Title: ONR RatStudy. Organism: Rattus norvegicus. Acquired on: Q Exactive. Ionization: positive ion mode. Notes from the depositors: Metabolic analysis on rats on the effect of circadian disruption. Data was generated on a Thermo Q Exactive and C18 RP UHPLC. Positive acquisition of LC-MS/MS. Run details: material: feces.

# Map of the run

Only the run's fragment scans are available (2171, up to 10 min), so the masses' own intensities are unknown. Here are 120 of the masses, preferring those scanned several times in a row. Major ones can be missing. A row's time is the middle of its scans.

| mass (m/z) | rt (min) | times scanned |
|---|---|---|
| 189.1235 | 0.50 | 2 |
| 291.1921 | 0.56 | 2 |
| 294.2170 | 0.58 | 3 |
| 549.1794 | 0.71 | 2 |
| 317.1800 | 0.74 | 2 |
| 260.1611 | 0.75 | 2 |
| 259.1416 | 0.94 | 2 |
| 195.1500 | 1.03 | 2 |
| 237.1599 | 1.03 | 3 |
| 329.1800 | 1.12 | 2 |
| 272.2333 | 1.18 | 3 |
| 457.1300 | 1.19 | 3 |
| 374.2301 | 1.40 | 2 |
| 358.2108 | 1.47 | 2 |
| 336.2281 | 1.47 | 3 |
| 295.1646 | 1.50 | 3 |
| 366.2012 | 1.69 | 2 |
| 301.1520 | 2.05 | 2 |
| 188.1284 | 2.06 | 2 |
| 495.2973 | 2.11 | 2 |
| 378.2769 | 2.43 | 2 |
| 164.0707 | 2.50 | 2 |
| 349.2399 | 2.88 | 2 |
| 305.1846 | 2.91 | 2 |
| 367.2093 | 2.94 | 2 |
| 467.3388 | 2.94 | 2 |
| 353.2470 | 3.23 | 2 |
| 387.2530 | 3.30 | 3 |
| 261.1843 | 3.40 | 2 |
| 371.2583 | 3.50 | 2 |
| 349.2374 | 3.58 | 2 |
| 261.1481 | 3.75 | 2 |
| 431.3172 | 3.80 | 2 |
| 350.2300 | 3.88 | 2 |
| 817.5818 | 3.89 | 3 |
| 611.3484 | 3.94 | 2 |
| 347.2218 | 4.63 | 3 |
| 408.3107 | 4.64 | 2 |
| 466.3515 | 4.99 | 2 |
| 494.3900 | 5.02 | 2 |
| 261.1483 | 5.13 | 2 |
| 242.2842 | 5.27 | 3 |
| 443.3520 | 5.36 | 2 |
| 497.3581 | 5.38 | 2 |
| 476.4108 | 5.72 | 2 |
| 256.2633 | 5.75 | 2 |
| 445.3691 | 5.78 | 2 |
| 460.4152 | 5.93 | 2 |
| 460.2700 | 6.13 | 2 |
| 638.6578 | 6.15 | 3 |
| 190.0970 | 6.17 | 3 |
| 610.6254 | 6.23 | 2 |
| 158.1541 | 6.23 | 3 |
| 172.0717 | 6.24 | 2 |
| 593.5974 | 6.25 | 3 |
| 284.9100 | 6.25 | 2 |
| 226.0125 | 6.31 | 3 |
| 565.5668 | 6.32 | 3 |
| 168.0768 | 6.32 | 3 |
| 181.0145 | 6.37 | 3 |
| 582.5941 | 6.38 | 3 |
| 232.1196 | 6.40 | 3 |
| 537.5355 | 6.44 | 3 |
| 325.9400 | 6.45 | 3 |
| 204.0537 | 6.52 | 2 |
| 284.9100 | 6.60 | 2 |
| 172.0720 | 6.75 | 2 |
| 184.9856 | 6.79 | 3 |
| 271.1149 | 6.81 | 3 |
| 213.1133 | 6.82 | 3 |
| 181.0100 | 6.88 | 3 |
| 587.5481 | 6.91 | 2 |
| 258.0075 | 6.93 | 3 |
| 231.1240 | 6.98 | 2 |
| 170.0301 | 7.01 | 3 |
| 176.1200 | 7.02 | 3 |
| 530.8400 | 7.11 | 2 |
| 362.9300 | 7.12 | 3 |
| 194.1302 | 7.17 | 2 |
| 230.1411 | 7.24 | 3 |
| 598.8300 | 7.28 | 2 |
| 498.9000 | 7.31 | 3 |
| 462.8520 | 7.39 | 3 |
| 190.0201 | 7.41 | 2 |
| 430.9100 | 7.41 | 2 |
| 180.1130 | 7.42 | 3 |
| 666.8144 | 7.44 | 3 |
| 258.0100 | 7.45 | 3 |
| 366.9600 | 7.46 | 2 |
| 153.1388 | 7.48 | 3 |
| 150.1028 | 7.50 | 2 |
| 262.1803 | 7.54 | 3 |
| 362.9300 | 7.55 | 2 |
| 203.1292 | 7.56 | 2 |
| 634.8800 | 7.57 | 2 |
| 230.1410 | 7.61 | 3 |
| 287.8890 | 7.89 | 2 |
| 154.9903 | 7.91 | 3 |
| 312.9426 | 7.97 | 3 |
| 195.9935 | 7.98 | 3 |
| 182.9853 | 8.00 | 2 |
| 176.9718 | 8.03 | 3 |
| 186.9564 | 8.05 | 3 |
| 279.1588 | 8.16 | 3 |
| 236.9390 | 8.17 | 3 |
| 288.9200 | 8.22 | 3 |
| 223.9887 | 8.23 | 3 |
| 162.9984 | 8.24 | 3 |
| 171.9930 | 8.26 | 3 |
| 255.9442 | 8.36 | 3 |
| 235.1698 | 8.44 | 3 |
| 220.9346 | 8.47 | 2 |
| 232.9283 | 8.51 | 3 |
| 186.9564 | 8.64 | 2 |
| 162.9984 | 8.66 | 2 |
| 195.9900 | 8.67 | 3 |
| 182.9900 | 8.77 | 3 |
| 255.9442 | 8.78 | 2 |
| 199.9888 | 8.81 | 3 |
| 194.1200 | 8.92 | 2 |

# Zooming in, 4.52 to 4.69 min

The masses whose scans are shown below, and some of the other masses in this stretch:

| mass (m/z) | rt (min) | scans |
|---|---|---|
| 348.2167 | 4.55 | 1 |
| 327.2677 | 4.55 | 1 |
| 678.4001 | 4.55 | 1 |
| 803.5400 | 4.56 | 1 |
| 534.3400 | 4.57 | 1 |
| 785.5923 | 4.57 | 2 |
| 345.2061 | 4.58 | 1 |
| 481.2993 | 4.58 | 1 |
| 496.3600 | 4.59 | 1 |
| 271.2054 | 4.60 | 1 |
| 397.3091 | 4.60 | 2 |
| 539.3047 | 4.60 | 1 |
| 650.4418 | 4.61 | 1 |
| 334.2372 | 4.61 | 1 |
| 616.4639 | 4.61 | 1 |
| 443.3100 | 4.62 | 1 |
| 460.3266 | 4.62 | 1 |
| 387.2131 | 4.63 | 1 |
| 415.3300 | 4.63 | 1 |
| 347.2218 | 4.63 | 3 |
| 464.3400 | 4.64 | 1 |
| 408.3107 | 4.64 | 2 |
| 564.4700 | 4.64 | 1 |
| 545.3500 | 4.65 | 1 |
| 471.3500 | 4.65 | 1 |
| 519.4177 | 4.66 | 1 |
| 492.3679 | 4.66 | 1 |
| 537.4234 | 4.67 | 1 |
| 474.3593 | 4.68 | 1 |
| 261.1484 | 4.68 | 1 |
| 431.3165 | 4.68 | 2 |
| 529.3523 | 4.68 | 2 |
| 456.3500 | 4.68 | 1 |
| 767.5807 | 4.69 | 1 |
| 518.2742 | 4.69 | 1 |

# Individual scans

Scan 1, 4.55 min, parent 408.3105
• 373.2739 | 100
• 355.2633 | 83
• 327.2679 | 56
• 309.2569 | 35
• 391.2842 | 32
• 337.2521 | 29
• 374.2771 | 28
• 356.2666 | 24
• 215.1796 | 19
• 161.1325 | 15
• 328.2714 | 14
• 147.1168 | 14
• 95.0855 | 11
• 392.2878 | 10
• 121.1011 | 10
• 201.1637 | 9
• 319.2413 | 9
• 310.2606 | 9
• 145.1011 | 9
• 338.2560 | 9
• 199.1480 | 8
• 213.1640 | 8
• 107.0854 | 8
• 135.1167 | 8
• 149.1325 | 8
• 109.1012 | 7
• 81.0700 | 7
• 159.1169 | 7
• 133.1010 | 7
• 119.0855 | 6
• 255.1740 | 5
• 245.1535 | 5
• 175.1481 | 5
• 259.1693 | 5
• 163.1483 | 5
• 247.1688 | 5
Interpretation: [M+NH4]+ of C24H38O4; best candidate, uncertain: 12-Ketolithocholic acid, CC(CCC(=O)O)C1CCC2C3CCC4CC(O)CCC4(C)C3CC(=O)C12C.
Fragment ions:
- m/z 391.2842 C24H39O4+
- m/z 373.2739 C24H37O3+
- m/z 355.2633 C24H35O2+
- m/z 337.2521 C24H33O+
- m/z 327.2679 C23H35O+
- m/z 319.2413 C24H31+
- m/z 309.2569 C23H33+
- m/z 247.1688 C16H23O2+
- m/z 215.1796 C16H23+
- m/z 213.1640 C16H21+
- m/z 201.1637 C15H21+
- m/z 199.1480 C15H19+
- m/z 175.1481 C13H19+
- m/z 163.1483 C12H19+
- m/z 161.1325 C12H17+
- m/z 159.1169 C12H15+
- m/z 149.1325 C11H17+
- m/z 147.1168 C11H15+
- m/z 145.1011 C11H13+
- m/z 135.1167 C10H15+
- m/z 133.1010 C10H13+
- m/z 121.1011 C9H13+
- m/z 119.0855 C9H11+
- m/z 109.1012 C8H13+
- m/z 107.0854 C8H11+
- m/z 95.0855 C7H11+
- m/z 81.0700 C6H9+
Ranked candidates for C24H38O4 [M+NH4]+:
- 12-Ketolithocholic acid, CC(CCC(=O)O)C1CCC2C3CCC4CC(O)CCC4(C)C3CC(=O)C12C, p=57%
- 7beta-Hydroxy-12-oxo-5beta-cholan-24-oic Acid, CC(CCC(=O)O)C1CCC2C3C(O)CC4CCCCC4(C)C3CC(=O)C12C, p=7%
- 3a,7k-chenodeoxy-cholic-acid, CC(CCC(=O)O)C1CCC2C3C(=O)CC4CC(O)CCC4(C)C3CCC12C, p=6%
- something else, p=30%

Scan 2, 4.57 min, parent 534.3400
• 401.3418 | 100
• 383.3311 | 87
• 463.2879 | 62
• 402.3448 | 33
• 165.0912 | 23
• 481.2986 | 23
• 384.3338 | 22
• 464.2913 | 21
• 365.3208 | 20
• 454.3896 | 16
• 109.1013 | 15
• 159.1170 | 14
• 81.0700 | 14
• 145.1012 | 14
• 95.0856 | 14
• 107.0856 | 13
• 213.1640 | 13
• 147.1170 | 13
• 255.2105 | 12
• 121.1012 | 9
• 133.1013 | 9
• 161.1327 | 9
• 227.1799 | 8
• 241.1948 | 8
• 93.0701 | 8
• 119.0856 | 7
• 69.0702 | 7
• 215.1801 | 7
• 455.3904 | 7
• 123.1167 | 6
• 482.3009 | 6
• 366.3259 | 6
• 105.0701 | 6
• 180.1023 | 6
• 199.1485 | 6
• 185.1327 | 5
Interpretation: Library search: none. Formula: undetermined. By mass alone: 161.1327 C12H17+, 159.1170 C12H15+, 147.1170 C11H15+, 145.1012 C11H13+, 133.1013 C10H13+, 123.1167 C9H15+, 121.1012 C9H13+, 119.0856 C9H11+, 109.1013 C8H13+, 107.0856 C8H11+, 105.0701 C8H9+, 95.0856 C7H11+, 93.0701 C7H9+, 81.0700 C6H9+, 69.0702 C5H9+.

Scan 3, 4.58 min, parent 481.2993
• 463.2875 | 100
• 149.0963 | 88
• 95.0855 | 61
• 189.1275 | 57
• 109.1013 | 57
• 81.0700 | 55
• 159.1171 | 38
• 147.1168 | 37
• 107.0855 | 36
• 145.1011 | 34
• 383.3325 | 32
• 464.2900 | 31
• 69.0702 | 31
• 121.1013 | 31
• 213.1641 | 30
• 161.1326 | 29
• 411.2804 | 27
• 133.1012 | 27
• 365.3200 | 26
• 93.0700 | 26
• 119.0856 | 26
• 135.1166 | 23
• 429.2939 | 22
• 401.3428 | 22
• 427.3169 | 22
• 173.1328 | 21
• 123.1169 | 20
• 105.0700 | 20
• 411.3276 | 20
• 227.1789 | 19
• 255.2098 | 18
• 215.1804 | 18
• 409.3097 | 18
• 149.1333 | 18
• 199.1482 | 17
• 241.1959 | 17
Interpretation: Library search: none. Formula candidates: C27H45O5S+, score 0.47; C28H47ClO2P+, score 0.14. Mass differences fit H2O to 463.2875, SO3 to 401.3428. By mass alone: 173.1328 C13H17+, 161.1326 C12H17+, 159.1171 C12H15+, 149.1333 C11H17+, 147.1168 C11H15+, 145.1011 C11H13+, 135.1166 C10H15+, 133.1012 C10H13+, 123.1169 C9H15+, 121.1013 C9H13+, 119.0856 C9H11+, 109.1013 C8H13+, 107.0855 C8H11+, 105.0700 C8H9+, 95.0855 C7H11+, 93.0700 C7H9+, 81.0700 C6H9+, 69.0702 C5H9+.

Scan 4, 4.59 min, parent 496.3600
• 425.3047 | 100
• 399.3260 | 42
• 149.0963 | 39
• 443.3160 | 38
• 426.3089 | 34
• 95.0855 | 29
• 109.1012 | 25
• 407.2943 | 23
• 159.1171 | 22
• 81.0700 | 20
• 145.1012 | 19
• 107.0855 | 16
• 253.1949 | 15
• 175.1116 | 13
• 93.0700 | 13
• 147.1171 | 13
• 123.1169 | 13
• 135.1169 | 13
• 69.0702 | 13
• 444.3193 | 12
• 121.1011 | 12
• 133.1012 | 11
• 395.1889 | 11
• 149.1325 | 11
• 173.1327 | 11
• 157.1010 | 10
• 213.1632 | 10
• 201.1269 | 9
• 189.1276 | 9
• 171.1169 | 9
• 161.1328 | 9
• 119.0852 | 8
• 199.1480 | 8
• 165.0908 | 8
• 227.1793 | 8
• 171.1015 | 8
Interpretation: Likely formula C28H46O6 ([M+NH4]+, ion C28H50NO6+).
Fragment ions:
- m/z 443.3160 C28H43O4+
- m/z 425.3047 C28H41O3+
- m/z 407.2943 C28H39O2+
- m/z 399.3260 C27H43O2+
- m/z 253.1949 C19H25+
- m/z 227.1793 C17H23+
- m/z 213.1632 C16H21+
- m/z 201.1269 C14H17O+
- m/z 199.1480 C15H19+
- m/z 189.1276 C13H17O+
- m/z 175.1116 C12H15O+
- m/z 173.1327 C13H17+
- m/z 171.1169 C13H15+
- m/z 171.1015 C9H15O3+
- m/z 165.0908 C10H13O2+
- m/z 161.1328 C12H17+
- m/z 159.1171 C12H15+
- m/z 157.1010 C12H13+
- m/z 149.1325 C11H17+
- m/z 149.0963 C10H13O+
- m/z 147.1171 C11H15+
- m/z 145.1012 C11H13+
- m/z 135.1169 C10H15+
- m/z 133.1012 C10H13+
- m/z 123.1169 C9H15+
- m/z 121.1011 C9H13+
- m/z 119.0852 C9H11+
- m/z 109.1012 C8H13+
- m/z 107.0855 C8H11+
- m/z 95.0855 C7H11+
- m/z 93.0700 C7H9+
- m/z 81.0700 C6H9+
- m/z 69.0702 C5H9+
Ranked candidates for C28H46O6 [M+NH4]+:
- CC(CC=CC(CO)CC(=O)O)C1CCC2C3C(O)CC4CC(O)CCC4(C)C3CC(O)C12C, p=14%
- CCC1C(O)C2C(CC(O)C3(C)C(C(C)CC4(C(=O)O)CC4O)CCC23)C2(C)CCC(O)CC12, p=6%
- something else, p=80%

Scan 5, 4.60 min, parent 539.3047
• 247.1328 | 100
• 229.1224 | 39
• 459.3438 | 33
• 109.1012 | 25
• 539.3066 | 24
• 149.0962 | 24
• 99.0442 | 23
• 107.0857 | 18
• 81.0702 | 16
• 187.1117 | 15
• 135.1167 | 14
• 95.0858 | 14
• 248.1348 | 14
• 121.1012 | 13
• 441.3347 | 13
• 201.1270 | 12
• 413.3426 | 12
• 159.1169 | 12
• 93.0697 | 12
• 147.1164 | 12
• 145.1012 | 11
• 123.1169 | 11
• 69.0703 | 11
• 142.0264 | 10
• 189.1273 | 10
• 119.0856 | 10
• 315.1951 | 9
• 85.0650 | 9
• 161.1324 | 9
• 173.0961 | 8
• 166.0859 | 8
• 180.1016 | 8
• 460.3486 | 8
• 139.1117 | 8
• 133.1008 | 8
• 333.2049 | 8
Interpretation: Best ion formula, uncertain: C27H48NaO7S+. This ion alone may not settle the call.
Fragment ions:
- m/z 539.3066 precursor
- m/z 459.3438 C27H48NaO4+
- m/z 441.3347 C27H46NaO3+
- m/z 333.2049 C18H30NaO4+
- m/z 247.1328 C15H19O3+
- m/z 201.1270 C14H17O+
- m/z 189.1273 C13H17O+
- m/z 187.1117 C13H15O+
- m/z 173.0961 C12H13O+
- m/z 161.1324 C12H17+
- m/z 159.1169 C12H15+
- m/z 149.0962 C10H13O+
- m/z 147.1164 C11H15+
- m/z 145.1012 C11H13+
- m/z 142.0264 C6H6O4+•
- m/z 139.1117 C9H15O+
- m/z 135.1167 C10H15+
- m/z 133.1008 C10H13+
- m/z 123.1169 C9H15+
- m/z 121.1012 C9H13+
- m/z 119.0856 C9H11+
- m/z 109.1012 C8H13+
- m/z 107.0857 C8H11+
- m/z 99.0442 C5H7O2+
- m/z 95.0858 C7H11+
- m/z 93.0697 C7H9+
- m/z 85.0650 C5H9O+
- m/z 81.0702 C6H9+
- m/z 69.0703 C5H9+

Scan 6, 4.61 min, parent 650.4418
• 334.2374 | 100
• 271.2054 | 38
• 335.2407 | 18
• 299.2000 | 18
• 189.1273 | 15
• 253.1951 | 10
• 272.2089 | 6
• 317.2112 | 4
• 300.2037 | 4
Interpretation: Best ion formula, uncertain: C40H60NO6+. This ion alone may not settle the call.
Fragment ions:
- m/z 334.2374 C20H32NO3+
- m/z 299.2000 C20H27O2+
- m/z 271.2054 C19H27O+
- m/z 253.1951 C19H25+
- m/z 189.1273 C13H17O+

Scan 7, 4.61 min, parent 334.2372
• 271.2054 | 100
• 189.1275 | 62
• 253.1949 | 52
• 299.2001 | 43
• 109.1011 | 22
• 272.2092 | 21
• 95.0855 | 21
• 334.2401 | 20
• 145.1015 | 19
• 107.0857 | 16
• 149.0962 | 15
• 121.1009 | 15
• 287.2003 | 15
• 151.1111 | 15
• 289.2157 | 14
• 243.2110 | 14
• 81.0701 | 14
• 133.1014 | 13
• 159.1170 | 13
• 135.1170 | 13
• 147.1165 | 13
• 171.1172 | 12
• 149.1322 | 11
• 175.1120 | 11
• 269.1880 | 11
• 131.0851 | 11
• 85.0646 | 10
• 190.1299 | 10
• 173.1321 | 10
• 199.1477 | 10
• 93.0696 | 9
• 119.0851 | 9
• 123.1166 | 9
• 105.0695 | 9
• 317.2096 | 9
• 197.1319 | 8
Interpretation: Likely formula C20H28O3 ([M+NH4]+, ion C20H32NO3+).
Fragment ions:
- m/z 334.2401 precursor
- m/z 317.2096 C20H29O3+
- m/z 299.2001 C20H27O2+
- m/z 289.2157 C19H29O2+
- m/z 287.2003 C19H27O2+
- m/z 271.2054 C19H27O+
- m/z 253.1949 C19H25+
- m/z 243.2110 C18H27+
- m/z 199.1477 C15H19+
- m/z 189.1275 C13H17O+
- m/z 175.1120 C12H15O+
- m/z 173.1321 C13H17+
- m/z 171.1172 C13H15+
- m/z 159.1170 C12H15+
- m/z 151.1111 C10H15O+
- m/z 149.1322 C11H17+
- m/z 149.0962 C10H13O+
- m/z 147.1165 C11H15+
- m/z 145.1015 C11H13+
- m/z 135.1170 C10H15+
- m/z 133.1014 C10H13+
- m/z 131.0851 C10H11+
- m/z 123.1166 C9H15+
- m/z 121.1009 C9H13+
- m/z 119.0851 C9H11+
- m/z 109.1011 C8H13+
- m/z 107.0857 C8H11+
- m/z 105.0695 C8H9+
- m/z 95.0855 C7H11+
- m/z 93.0696 C7H9+
- m/z 85.0646 C5H9O+
- m/z 81.0701 C6H9+
Ranked candidates for C20H28O3 [M+NH4]+:
- CC(C)(O)c1ccc2c(c1)CCC1C(C)(C(=O)O)CCCC21C, p=18%
- Majusanic acid E, CC(CO)c1ccc2c(c1)CCC1C(C)(C(=O)O)CCCC21C, p=6%
- something else, p=76%

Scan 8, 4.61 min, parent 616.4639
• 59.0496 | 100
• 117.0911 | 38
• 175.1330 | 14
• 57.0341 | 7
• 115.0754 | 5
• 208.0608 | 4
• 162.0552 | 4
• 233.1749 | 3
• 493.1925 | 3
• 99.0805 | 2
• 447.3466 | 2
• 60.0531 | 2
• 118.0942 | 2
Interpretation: Likely PPG (10), CC(O)COC(C)COC(C)COC(C)COC(C)COC(C)COC(C)COC(C)COC(C)COC(C)CO (C30H62O11, [M+NH4]+). Likely class: Organooxygen compounds.
Fragment ions:
- m/z 175.1330 C9H19O3+
- m/z 117.0911 C6H13O2+
- m/z 115.0754 C6H11O2+
- m/z 59.0496 C3H7O+
- m/z 57.0341 C3H5O+
Ranked candidates for C30H62O11 [M+NH4]+:
- PPG (10), CC(O)COC(C)COC(C)COC(C)COC(C)COC(C)COC(C)COC(C)COC(C)COC(C)CO, p=81%
- CC(O)COC(C)COC(C)COC(C)COC(C)COCC(C)OCC(C)OCC(C)OCC(C)OCC(C)O, p=6%
- something else, p=13%

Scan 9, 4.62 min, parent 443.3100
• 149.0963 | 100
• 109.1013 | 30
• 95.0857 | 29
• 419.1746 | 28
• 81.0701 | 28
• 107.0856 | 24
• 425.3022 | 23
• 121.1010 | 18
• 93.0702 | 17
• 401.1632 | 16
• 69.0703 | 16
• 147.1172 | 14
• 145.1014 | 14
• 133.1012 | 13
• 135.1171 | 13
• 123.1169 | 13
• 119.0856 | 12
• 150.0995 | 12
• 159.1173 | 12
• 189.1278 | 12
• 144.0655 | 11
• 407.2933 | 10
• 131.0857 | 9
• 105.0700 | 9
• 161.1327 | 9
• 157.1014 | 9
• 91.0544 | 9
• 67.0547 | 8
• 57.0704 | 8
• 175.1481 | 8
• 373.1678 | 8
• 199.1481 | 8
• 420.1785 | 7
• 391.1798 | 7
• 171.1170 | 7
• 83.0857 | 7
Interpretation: Comes out with scan 4, and the two masses fit one molecule, C28H46O6, as [M+NH4]+ there and [M+H-2H2O]+ here. From this scan alone: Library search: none. Formula candidates: C23H43N2O6+, score 0.32. By mass alone: 171.1170 C13H15+, 161.1327 C12H17+, 159.1173 C12H15+, 157.1014 C12H13+, 147.1172 C11H15+, 145.1014 C11H13+, 144.0655 C6H10NO3+, 135.1171 C10H15+, 133.1012 C10H13+, 131.0857 C10H11+, 123.1169 C9H15+, 121.1010 C9H13+, 119.0856 C9H11+, 109.1013 C8H13+, 107.0856 C8H11+, 105.0700 C8H9+, 95.0857 C7H11+, 93.0702 C7H9+, 91.0544 C7H7+, 83.0857 C6H11+, 81.0701 C6H9+, 69.0703 C5H9+, 67.0547 C5H7+, 57.0704 C4H9+.

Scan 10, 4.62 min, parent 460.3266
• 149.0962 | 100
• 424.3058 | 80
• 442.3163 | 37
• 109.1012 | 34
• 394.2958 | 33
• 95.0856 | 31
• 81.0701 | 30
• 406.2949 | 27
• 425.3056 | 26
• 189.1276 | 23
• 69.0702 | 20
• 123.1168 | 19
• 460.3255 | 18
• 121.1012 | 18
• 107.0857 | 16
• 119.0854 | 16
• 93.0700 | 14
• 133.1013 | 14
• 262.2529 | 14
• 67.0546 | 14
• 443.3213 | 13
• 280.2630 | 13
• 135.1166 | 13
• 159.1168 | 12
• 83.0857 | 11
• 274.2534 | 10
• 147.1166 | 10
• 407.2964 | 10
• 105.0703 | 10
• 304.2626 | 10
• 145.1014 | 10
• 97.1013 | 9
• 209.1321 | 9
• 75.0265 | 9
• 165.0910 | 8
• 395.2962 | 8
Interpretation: C24H46NO7+ fits the precursor's mass; [M+H]+ of C24H45NO7. Structure not assigned.
Fragment ions:
- m/z 460.3255 precursor
- m/z 442.3163 C24H44NO6+
- m/z 424.3058 C24H42NO5+
- m/z 406.2949 C24H40NO4+
- m/z 394.2958 C23H40NO4+
- m/z 280.2630 C18H34NO+
- m/z 262.2529 C18H32N+
- m/z 209.1321 C16H17+
- m/z 189.1276 C13H17O+
- m/z 165.0910 C10H13O2+
- m/z 159.1168 C12H15+
- m/z 149.0962 C10H13O+
- m/z 147.1166 C11H15+
- m/z 145.1014 C11H13+
- m/z 135.1166 C10H15+
- m/z 133.1013 C10H13+
- m/z 123.1168 C9H15+
- m/z 121.1012 C9H13+
- m/z 119.0854 C9H11+
- m/z 109.1012 C8H13+
- m/z 107.0857 C8H11+
- m/z 105.0703 C8H9+
- m/z 97.1013 C7H13+
- m/z 95.0856 C7H11+
- m/z 93.0700 C7H9+
- m/z 83.0857 C6H11+
- m/z 81.0701 C6H9+
- m/z 69.0702 C5H9+
- m/z 67.0546 C5H7+

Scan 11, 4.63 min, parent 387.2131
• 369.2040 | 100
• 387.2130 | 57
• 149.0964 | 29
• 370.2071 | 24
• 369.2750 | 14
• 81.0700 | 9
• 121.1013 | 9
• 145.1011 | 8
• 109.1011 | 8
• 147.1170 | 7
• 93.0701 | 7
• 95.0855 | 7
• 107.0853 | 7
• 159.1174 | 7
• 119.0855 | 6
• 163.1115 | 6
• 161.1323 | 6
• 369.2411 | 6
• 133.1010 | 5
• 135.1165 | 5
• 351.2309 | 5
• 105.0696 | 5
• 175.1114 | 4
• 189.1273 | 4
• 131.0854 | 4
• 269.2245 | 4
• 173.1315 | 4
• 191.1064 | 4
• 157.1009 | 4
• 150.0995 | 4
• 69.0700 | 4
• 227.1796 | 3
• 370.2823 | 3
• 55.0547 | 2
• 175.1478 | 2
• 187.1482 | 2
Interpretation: Best ion formula, uncertain: C21H32NaO5+.
Fragment ions:
- m/z 387.2130 precursor
- m/z 369.2040 C21H30NaO4+
- m/z 189.1273 C13H17O+
- m/z 175.1114 C12H15O+
- m/z 163.1115 C11H15O+
- m/z 161.1323 C12H17+
- m/z 159.1174 C12H15+
- m/z 149.0964 C10H13O+
- m/z 147.1170 C11H15+
- m/z 145.1011 C11H13+
- m/z 135.1165 C10H15+
- m/z 133.1010 C10H13+
- m/z 131.0854 C10H11+
- m/z 121.1013 C9H13+
- m/z 119.0855 C9H11+
- m/z 109.1011 C8H13+
- m/z 107.0853 C8H11+
- m/z 105.0696 C8H9+
- m/z 95.0855 C7H11+
- m/z 93.0701 C7H9+
- m/z 81.0700 C6H9+

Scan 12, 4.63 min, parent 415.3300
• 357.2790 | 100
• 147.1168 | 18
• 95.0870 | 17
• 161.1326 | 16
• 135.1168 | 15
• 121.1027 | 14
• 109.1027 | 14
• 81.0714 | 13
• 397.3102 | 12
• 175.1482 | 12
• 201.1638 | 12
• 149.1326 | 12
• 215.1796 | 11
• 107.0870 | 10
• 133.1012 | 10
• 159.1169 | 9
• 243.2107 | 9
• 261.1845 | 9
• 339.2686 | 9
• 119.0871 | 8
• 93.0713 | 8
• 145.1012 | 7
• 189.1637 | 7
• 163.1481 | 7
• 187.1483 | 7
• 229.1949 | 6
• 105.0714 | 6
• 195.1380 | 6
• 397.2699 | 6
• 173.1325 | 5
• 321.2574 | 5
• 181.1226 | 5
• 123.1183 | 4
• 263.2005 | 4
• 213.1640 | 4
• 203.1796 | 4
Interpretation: C26H43N2O2+ fits the precursor's mass; [M+H]+ of C26H42N2O2. Structure not assigned.
Fragment ions:
- m/z 357.2790 C24H37O2+
- m/z 339.2686 C24H35O+
- m/z 321.2574 C24H33+
- m/z 261.1845 C17H25O2+
- m/z 243.2107 C18H27+
- m/z 229.1949 C17H25+
- m/z 215.1796 C16H23+
- m/z 201.1638 C15H21+
- m/z 195.1380 C12H19O2+
- m/z 189.1637 C14H21+
- m/z 187.1483 C14H19+
- m/z 181.1226 C11H17O2+
- m/z 175.1482 C13H19+
- m/z 173.1325 C13H17+
- m/z 163.1481 C12H19+
- m/z 161.1326 C12H17+
- m/z 159.1169 C12H15+
- m/z 149.1326 C11H17+
- m/z 147.1168 C11H15+
- m/z 145.1012 C11H13+
- m/z 135.1168 C10H15+
- m/z 133.1012 C10H13+

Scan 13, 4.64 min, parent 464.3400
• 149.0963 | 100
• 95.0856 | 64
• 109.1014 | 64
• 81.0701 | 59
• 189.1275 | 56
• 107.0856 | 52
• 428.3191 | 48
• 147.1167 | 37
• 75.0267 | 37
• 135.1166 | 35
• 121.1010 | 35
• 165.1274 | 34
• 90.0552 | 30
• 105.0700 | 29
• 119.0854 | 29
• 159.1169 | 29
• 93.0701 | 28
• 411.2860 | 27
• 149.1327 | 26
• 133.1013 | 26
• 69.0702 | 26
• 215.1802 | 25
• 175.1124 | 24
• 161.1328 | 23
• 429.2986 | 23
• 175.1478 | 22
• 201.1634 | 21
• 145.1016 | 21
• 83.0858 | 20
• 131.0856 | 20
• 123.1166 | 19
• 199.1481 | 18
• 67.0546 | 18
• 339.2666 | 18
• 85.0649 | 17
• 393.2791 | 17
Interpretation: Best ion formula, uncertain: C27H46NO5+. This ion alone may not settle the call.
Fragment ions:
- m/z 429.2986 C27H41O4+
- m/z 393.2791 C27H37O2+
- m/z 339.2666 C24H35O+
- m/z 215.1802 C16H23+
- m/z 201.1634 C15H21+
- m/z 199.1481 C15H19+
- m/z 189.1275 C13H17O+
- m/z 175.1478 C13H19+
- m/z 175.1124 C12H15O+
- m/z 165.1274 C11H17O+
- m/z 161.1328 C12H17+
- m/z 159.1169 C12H15+
- m/z 149.1327 C11H17+
- m/z 149.0963 C10H13O+
- m/z 147.1167 C11H15+
- m/z 145.1016 C11H13+
- m/z 135.1166 C10H15+
- m/z 133.1013 C10H13+
- m/z 131.0856 C10H11+
- m/z 123.1166 C9H15+
- m/z 121.1010 C9H13+
- m/z 119.0854 C9H11+
- m/z 109.1014 C8H13+
- m/z 107.0856 C8H11+
- m/z 105.0700 C8H9+
- m/z 95.0856 C7H11+
- m/z 93.0701 C7H9+
- m/z 90.0552 C3H8NO2+
- m/z 85.0649 C5H9O+
- m/z 83.0858 C6H11+
- m/z 81.0701 C6H9+
- m/z 69.0702 C5H9+
- m/z 67.0546 C5H7+

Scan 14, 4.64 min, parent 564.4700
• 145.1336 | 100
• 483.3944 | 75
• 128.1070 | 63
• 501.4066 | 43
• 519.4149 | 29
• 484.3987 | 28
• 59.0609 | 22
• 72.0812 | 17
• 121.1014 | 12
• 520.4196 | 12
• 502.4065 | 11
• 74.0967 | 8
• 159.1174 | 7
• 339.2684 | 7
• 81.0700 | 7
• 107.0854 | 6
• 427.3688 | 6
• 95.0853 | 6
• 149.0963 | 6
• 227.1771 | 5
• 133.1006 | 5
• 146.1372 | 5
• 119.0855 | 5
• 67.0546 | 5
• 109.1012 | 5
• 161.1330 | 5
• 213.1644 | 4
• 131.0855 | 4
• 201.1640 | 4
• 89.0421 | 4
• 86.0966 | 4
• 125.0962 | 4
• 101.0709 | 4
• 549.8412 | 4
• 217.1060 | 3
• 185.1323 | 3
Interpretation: Likely formula C33H58N2O4 ([M+NH4]+, ion C33H62N3O4+).
Fragment ions:
- m/z 519.4149 C31H55N2O4+
- m/z 501.4066 C31H53N2O3+
- m/z 483.3944 C31H51N2O2+
- m/z 213.1644 C16H21+
- m/z 201.1640 C15H21+
- m/z 161.1330 C12H17+
- m/z 159.1174 C12H15+
- m/z 149.0963 C10H13O+
- m/z 145.1336 C7H17N2O+
- m/z 133.1006 C10H13+
- m/z 131.0855 C10H11+
- m/z 128.1070 C7H14NO+
- m/z 121.1014 C9H13+
- m/z 119.0855 C9H11+
- m/z 109.1012 C8H13+
- m/z 107.0854 C8H11+
- m/z 95.0853 C7H11+
- m/z 81.0700 C6H9+
- m/z 74.0967 C4H12N+
- m/z 72.0812 C4H10N+
- m/z 67.0546 C5H7+
- m/z 59.0609 C2H7N2+
Ranked candidates for C33H58N2O4 [M+NH4]+:
- CCCC(=O)NCCCCCNC(=O)CCC(C)C1CCC2C3CCC4CC(O)CCC4(C)C3CC(O)C12C (in silico), p=15%
- something else, p=85%

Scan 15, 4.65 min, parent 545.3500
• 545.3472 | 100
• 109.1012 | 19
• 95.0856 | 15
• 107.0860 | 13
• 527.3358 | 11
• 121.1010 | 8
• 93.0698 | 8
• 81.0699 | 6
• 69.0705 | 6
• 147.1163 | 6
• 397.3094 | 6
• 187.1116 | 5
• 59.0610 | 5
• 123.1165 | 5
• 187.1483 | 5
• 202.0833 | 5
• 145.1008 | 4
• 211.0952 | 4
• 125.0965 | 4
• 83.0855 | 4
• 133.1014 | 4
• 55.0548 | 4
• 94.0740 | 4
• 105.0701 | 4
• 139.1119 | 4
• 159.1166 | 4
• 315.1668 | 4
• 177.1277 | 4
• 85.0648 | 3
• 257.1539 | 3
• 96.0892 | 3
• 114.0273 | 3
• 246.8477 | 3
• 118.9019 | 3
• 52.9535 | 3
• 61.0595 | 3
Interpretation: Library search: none. Formula candidates: C32H49O7+, score 0.76. Under C32H49O7+: fragment formulas: 527.3358 C32H47O6+, 397.3094 C27H41O2+, 257.1539 C17H21O2+, 187.1483 C14H19+, 187.1116 C13H15O+, 177.1277 C12H17O+, 159.1166 C12H15+, 147.1163 C11H15+, 145.1008 C11H13+, 139.1119 C9H15O+, 133.1014 C10H13+, 125.0965 C8H13O+, 123.1165 C9H15+, 121.1010 C9H13+, 109.1012 C8H13+, 107.0860 C8H11+, 105.0701 C8H9+, 95.0856 C7H11+, 93.0698 C7H9+, 85.0648 C5H9O+, 83.0855 C6H11+, 81.0699 C6H9+, 69.0705 C5H9+, 55.0548 C4H7+.

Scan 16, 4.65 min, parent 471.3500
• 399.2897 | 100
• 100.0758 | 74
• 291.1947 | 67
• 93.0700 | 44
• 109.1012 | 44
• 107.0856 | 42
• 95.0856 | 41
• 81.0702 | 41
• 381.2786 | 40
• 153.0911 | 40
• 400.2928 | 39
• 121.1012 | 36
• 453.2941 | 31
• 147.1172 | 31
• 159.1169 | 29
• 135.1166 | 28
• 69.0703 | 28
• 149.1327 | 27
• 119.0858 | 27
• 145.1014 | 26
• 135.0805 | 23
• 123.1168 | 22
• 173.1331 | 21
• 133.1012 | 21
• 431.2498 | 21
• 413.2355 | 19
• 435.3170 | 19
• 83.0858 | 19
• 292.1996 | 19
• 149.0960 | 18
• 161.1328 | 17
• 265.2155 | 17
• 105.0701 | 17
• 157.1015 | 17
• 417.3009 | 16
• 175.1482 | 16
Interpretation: Best ion formula, uncertain: C30H47O4+. This ion alone may not settle the call.
Fragment ions:
- m/z 417.3009 C26H41O4+
- m/z 399.2897 C26H39O3+
- m/z 381.2786 C26H37O2+
- m/z 291.1947 C18H27O3+
- m/z 265.2155 C17H29O2+
- m/z 175.1482 C13H19+
- m/z 173.1331 C13H17+
- m/z 161.1328 C12H17+
- m/z 159.1169 C12H15+
- m/z 157.1015 C12H13+
- m/z 153.0911 C9H13O2+
- m/z 149.1327 C11H17+
- m/z 149.0960 C10H13O+
- m/z 147.1172 C11H15+
- m/z 145.1014 C11H13+
- m/z 135.1166 C10H15+
- m/z 135.0805 C9H11O+
- m/z 133.1012 C10H13+
- m/z 123.1168 C9H15+
- m/z 121.1012 C9H13+
- m/z 119.0858 C9H11+
- m/z 109.1012 C8H13+
- m/z 107.0856 C8H11+
- m/z 105.0701 C8H9+
- m/z 95.0856 C7H11+
- m/z 93.0700 C7H9+
- m/z 83.0858 C6H11+
- m/z 81.0702 C6H9+
- m/z 69.0703 C5H9+

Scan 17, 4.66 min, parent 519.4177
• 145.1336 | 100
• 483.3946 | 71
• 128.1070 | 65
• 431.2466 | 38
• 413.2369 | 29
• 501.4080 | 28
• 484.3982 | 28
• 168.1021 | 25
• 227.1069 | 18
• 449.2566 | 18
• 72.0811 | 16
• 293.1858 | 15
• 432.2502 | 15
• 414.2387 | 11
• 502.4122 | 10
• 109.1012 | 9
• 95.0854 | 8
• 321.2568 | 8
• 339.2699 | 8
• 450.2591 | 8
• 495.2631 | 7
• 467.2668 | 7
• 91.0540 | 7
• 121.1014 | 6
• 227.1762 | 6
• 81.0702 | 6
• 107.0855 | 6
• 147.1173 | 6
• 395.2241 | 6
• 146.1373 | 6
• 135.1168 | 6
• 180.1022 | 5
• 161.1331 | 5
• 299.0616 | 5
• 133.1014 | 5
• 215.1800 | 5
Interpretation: Likely formula C31H54N2O4 ([M+H]+, ion C31H55N2O4+). Likely class: Steroids and steroid derivatives.
Fragment ions:
- m/z 501.4080 C31H53N2O3+
- m/z 483.3946 C31H51N2O2+
- m/z 293.1858 C16H25N2O3+
- m/z 227.1762 C12H23N2O2+
- m/z 227.1069 C15H15O2+
- m/z 215.1800 C16H23+
- m/z 180.1022 C10H14NO2+
- m/z 168.1021 C9H14NO2+
- m/z 161.1331 C12H17+
- m/z 147.1173 C11H15+
- m/z 145.1336 C7H17N2O+
- m/z 135.1168 C10H15+
- m/z 133.1014 C10H13+
- m/z 128.1070 C7H14NO+
- m/z 121.1014 C9H13+
- m/z 109.1012 C8H13+
- m/z 107.0855 C8H11+
- m/z 95.0854 C7H11+
- m/z 91.0540 C7H7+
- m/z 81.0702 C6H9+
- m/z 72.0811 C4H10N+
Ranked candidates for C31H54N2O4 [M+H]+:
- CC(=O)NCCCCCNC(=O)CCC(C)C1CCC2C3CCC4CC(O)CCC4(C)C3CC(O)C12C (in silico), p=19%
- something else, p=81%

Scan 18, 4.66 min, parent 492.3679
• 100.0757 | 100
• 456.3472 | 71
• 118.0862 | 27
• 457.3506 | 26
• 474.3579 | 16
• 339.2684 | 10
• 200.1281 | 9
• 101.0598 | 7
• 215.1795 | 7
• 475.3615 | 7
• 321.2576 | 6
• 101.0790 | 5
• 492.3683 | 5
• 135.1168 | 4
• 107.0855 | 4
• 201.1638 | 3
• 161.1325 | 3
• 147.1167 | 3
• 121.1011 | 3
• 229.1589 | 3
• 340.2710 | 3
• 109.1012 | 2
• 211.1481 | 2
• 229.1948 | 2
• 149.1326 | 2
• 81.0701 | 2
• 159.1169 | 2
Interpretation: Ion formula C29H50NO5+; adduct and structure open.
Fragment ions:
- m/z 492.3683 precursor
- m/z 474.3579 C29H48NO4+
- m/z 456.3472 C29H46NO3+
- m/z 215.1795 C16H23+
- m/z 200.1281 C10H18NO3+
- m/z 118.0862 C5H12NO2+
- m/z 101.0598 C5H9O2+
- m/z 100.0757 C5H10NO+

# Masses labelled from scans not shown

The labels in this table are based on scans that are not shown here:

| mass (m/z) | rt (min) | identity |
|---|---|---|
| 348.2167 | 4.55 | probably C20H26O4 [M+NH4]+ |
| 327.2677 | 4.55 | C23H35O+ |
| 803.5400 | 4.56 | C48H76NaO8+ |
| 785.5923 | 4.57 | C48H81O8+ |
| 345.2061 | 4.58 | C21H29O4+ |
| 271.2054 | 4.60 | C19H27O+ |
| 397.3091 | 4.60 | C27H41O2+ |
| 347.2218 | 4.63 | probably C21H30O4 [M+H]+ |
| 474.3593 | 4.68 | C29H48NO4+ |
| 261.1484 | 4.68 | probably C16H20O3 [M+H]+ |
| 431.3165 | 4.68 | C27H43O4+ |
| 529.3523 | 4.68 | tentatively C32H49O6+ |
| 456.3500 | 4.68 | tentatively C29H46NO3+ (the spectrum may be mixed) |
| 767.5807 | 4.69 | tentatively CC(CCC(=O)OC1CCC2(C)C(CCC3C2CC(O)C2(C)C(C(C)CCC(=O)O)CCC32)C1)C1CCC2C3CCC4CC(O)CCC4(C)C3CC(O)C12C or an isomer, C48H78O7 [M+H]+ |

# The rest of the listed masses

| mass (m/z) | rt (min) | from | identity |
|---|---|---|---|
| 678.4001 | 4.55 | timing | probably [2M+NH4]+ of the molecule that gives 348.2167 (C20H26O4) |
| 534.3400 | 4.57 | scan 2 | not assigned |
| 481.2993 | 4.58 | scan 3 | not assigned |
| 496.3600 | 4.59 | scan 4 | probably C28H46O6 [M+NH4]+ |
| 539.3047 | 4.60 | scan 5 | tentatively C27H48NaO7S+ |
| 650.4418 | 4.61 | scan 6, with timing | probably [2M+NH4]+ of the molecule that gives 334.2372 (C20H28O3) |
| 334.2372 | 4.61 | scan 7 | probably C20H28O3 [M+NH4]+ |
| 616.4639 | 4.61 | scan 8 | likely PPG (10), C30H62O11 [M+NH4]+, usually a lab contaminant |
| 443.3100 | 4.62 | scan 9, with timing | probably [M+H-2H2O]+ of the molecule that gives 496.3600 (C28H46O6) |
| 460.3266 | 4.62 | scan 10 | probably C24H45NO7 [M+H]+ |
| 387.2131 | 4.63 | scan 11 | tentatively C21H32NaO5+ |
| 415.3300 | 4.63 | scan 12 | probably C26H42N2O2 [M+H]+ |
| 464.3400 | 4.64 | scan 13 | tentatively C27H46NO5+ |
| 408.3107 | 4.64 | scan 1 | tentatively 12-Ketolithocholic acid, C24H38O4 [M+NH4]+ |
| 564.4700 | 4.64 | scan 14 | probably C33H58N2O4 [M+NH4]+ |
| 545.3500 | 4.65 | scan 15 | not assigned |
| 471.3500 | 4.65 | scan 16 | tentatively C30H47O4+ |
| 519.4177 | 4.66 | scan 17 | probably C31H54N2O4 [M+H]+ |
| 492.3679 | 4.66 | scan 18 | C29H50NO5+ |
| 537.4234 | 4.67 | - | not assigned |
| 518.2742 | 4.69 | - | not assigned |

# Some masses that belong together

- At 4.55 min, 2 masses probably come from one molecule, C20H26O4: 348.2167 [M+NH4]+ and 678.4001 [2M+NH4]+.
- At 4.59 min, 2 masses probably come from one molecule, C28H46O6: 496.3600 [M+NH4]+ and 443.3100 [M+H-2H2O]+.
- At 4.61 min, 2 masses probably come from one molecule, C20H28O3: 334.2372 [M+NH4]+ and 650.4418 [2M+NH4]+.